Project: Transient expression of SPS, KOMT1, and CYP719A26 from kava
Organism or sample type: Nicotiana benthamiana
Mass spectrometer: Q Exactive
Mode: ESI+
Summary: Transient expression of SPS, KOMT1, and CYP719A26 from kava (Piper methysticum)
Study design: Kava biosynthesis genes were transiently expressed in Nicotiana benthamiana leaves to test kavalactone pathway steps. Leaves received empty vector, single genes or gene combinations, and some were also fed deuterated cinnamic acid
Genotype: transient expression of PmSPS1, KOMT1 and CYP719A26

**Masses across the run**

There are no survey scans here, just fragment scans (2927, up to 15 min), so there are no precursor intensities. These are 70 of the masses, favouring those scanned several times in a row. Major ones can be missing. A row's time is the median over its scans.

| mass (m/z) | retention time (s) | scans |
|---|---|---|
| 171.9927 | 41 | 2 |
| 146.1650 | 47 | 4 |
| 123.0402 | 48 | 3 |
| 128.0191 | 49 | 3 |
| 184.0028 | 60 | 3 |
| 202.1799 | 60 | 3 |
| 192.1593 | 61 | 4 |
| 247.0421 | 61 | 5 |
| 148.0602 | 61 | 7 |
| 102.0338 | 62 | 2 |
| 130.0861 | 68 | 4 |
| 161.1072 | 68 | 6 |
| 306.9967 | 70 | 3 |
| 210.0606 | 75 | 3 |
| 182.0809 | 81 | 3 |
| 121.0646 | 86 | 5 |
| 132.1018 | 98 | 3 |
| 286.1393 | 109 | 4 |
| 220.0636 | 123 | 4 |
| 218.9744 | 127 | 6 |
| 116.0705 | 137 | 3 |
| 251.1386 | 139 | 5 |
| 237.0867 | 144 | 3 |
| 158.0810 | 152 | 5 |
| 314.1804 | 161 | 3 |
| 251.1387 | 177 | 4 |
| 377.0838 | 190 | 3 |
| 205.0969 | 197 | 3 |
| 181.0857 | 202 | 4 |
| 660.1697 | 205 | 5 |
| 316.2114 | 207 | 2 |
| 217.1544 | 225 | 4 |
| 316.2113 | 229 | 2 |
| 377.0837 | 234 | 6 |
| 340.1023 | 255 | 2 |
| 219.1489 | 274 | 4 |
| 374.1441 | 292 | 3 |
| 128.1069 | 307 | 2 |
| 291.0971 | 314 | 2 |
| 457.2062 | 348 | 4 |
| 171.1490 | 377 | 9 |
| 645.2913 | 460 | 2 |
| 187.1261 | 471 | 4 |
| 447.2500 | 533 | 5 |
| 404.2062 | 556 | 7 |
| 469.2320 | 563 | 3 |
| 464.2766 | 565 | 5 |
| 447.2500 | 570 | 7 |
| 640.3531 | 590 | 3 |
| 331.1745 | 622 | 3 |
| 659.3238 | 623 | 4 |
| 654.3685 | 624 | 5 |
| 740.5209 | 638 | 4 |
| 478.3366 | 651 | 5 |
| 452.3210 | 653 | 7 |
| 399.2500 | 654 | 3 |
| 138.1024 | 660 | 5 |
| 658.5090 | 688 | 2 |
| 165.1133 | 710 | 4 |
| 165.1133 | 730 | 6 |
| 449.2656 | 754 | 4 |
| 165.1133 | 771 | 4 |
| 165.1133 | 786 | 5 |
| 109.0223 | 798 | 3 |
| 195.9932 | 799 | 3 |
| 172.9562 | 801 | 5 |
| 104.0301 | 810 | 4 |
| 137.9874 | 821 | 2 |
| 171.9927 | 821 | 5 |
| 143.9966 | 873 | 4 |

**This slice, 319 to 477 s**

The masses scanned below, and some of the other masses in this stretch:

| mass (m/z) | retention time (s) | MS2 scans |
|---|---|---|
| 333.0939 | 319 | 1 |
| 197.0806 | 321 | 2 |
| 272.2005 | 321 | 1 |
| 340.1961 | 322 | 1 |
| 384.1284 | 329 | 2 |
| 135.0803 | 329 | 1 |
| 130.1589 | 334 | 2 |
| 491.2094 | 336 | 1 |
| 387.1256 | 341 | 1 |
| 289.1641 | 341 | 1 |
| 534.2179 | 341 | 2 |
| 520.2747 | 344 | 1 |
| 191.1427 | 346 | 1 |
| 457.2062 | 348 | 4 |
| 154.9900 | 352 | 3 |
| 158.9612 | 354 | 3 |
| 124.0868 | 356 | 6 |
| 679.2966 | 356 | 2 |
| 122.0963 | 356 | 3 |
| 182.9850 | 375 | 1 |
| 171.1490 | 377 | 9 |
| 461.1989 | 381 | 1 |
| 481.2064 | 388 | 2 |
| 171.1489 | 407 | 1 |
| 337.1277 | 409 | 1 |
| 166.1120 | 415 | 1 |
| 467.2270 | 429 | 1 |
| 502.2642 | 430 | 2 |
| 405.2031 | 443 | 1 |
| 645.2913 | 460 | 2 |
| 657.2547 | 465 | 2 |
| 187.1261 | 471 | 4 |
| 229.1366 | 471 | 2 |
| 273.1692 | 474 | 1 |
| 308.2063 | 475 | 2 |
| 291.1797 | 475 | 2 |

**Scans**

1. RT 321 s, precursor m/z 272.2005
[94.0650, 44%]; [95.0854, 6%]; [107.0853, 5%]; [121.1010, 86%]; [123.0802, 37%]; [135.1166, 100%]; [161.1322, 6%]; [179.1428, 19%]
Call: Ion formula C18H26NO+; adduct and structure open.
Fragment ions: 94.0650 = C6H8N+; 95.0854 = C7H11+; 107.0853 = C8H11+; 121.1010 = C9H13+; 123.0802 = C8H11O+; 135.1166 = C10H15+; 161.1322 = C12H17+; 179.1428 = C12H19O+

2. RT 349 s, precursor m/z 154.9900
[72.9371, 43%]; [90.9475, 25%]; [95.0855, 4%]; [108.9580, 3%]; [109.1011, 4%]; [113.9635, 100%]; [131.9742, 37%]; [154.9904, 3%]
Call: Reads as inorganic or metal-containing ion.

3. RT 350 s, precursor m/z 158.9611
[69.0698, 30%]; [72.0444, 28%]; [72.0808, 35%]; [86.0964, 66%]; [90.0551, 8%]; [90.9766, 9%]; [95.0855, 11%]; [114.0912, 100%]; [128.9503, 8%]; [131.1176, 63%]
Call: Likely iron adduct ion: FeC3H5NO3+. A better scan would help confirm this.

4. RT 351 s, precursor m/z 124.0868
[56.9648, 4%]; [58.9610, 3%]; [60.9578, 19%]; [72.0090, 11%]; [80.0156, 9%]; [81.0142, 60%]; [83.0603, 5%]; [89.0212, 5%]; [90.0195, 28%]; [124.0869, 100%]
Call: By mass alone: 83.0603 C4H7N2+.

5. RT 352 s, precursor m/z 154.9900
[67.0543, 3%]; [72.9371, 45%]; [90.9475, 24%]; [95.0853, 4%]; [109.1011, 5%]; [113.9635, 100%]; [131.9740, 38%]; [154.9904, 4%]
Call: Reads as inorganic or metal-containing ion.

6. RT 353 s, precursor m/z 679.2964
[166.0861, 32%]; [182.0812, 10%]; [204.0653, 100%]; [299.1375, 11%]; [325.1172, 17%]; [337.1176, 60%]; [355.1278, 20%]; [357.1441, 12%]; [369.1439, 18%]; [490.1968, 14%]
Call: Ion C35H43N4O10+, likely [M+H]+ of C35H42N4O10; structure open. Class: Tetrapyrroles and derivatives.
Structure candidates for C35H42N4O10 [M+H]+, most likely first: Hv-NCC-1, COC(=O)C1C(=O)c2c([nH]c(Cc3[nH]c(C=O)c(C)c3CCO)c2C)C1c1[nH]c(CC2NC(=O)C(C(O)CO)=C2C)c(C)c1CCC(=O)O 48%; something else 52%
Fragment ions: 166.0861 = C9H12NO2+; 182.0812 = C9H12NO3+; 204.0653 = C11H10NO3+; 325.1172 = C18H17N2O4+; 337.1176 = C19H17N2O4+; 355.1278 = C19H19N2O5+; 357.1441 = C19H21N2O5+; 369.1439 = C20H21N2O5+; 490.1968 = C27H28N3O6+

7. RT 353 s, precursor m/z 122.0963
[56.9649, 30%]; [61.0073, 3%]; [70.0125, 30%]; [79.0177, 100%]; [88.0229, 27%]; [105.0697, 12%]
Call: Ion formula probably C8H12N+. This spectrum alone may not be enough to confirm it. Some main peaks are unassigned, so the spectrum may be mixed.

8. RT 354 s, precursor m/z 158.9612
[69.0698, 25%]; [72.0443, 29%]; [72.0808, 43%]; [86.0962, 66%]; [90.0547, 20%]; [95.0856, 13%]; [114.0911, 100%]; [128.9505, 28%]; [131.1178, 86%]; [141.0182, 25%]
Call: Neutral losses: CH2O to 128.9505.

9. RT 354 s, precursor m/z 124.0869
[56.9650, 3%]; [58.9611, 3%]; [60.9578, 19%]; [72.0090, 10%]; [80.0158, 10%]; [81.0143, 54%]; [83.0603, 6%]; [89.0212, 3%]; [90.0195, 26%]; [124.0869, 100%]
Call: By mass alone: 83.0603 C4H7N2+.

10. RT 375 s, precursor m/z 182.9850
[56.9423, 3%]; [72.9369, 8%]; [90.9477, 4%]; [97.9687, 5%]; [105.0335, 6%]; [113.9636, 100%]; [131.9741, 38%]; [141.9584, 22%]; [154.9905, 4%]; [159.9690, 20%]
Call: Reads as inorganic or metal-containing ion.

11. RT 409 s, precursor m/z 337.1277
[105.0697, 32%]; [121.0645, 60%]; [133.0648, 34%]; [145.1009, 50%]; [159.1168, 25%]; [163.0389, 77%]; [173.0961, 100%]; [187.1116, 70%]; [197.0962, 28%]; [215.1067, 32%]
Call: Ion C17H21O7+, likely [M+H]+ of C17H20O7; structure open.
Fragment ions: 105.0697 = C8H9+; 121.0645 = C8H9O+; 133.0648 = C9H9O+; 145.1009 = C11H13+; 159.1168 = C12H15+; 163.0389 = C9H7O3+; 173.0961 = C12H13O+; 187.1116 = C13H15O+; 197.0962 = C14H13O+; 215.1067 = C14H15O2+

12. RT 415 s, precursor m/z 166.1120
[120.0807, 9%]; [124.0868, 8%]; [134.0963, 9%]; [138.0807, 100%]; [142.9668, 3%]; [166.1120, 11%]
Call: Neutral losses: C2H4 to 138.0807. By mass alone: 120.0807 C8H10N+.

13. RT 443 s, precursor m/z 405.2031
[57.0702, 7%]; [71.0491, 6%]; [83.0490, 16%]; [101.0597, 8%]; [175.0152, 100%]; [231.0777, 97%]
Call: Formula candidates: C19H34O7P+, score 0.54; C24H30NaO4+, score 0.25. Top candidate: [M+H]+ of C19H33O7P. Under C19H34O7P+: peaks explained: 231.0777 C10H16O4P+, 175.0152 C6H8O4P+, 101.0597 C5H9O2+, 83.0490 C5H7O+, 71.0491 C4H7O+, 57.0702 C4H9+.

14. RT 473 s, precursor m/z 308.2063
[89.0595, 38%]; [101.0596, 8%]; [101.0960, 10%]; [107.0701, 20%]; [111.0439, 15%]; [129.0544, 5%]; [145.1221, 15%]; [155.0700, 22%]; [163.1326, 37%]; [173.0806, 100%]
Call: Ion formula C14H30NO6+; adduct and structure open.
Fragment ions: 89.0595 = C4H9O2+; 101.0596 = C5H9O2+; 101.0960 = C6H13O+; 107.0701 = C4H11O3+; 111.0439 = C6H7O2+; 129.0544 = C6H9O3+; 145.1221 = C8H17O2+; 155.0700 = C8H11O3+; 163.1326 = C8H19O3+

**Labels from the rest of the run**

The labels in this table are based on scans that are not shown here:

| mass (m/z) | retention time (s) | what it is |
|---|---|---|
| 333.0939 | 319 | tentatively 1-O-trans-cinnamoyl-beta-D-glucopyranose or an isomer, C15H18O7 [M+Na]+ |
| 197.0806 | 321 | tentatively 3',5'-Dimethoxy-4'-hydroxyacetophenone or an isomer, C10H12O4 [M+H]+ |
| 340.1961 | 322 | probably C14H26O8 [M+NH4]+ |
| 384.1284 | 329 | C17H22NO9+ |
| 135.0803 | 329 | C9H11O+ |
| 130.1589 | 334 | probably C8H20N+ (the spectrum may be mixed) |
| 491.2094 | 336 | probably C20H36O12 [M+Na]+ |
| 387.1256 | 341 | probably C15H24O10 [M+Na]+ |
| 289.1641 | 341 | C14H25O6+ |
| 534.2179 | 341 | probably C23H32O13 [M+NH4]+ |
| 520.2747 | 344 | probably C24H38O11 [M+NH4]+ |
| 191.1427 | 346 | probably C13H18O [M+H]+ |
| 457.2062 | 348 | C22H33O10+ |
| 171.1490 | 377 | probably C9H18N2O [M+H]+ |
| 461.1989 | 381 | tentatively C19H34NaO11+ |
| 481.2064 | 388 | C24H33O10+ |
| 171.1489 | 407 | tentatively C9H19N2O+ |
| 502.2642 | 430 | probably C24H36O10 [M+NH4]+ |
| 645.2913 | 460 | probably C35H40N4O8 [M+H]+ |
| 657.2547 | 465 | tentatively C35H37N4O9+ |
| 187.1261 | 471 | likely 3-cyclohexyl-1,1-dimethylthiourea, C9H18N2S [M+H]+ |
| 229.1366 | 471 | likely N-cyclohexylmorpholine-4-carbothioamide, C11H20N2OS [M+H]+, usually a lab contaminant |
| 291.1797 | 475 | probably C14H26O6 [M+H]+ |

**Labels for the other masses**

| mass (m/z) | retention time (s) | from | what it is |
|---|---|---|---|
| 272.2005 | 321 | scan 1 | C18H26NO+ |
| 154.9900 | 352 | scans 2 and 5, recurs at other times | probably an inorganic or metal-containing ion (perhaps background, or a peak's tail) |
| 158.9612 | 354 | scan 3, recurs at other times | probably an iron adduct ion (perhaps background, or a peak's tail) |
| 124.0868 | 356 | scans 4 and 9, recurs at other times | unknown (perhaps background, or a peak's tail) |
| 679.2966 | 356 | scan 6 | probably C35H42N4O10 [M+H]+ |
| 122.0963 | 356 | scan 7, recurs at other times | tentatively C8H12N+ (the spectrum may be mixed) (perhaps background, or a peak's tail) |
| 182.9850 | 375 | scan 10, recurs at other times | probably an inorganic or metal-containing ion (perhaps background, or a peak's tail) |
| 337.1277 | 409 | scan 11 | probably C17H20O7 [M+H]+ |
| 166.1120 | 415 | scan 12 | unknown |
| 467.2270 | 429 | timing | probably [M+H-H2O]+ of the molecule that gives 502.2642 (C24H36O10) |
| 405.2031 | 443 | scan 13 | unknown |
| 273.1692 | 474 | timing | probably [M+H-H2O]+ of the molecule that gives 291.1797 (C14H26O6) |
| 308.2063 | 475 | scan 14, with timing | probably [M+NH4]+ of the molecule that gives 291.1797 (C14H26O6) |

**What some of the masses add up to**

- At 430 s, 2 masses probably come from one molecule, C24H36O10: 502.2642 [M+NH4]+ and 467.2270 [M+H-H2O]+.
- At 475 s, 3 masses probably come from one molecule, C14H26O6: 291.1797 [M+H]+, 308.2063 [M+NH4]+ and 273.1692 [M+H-H2O]+.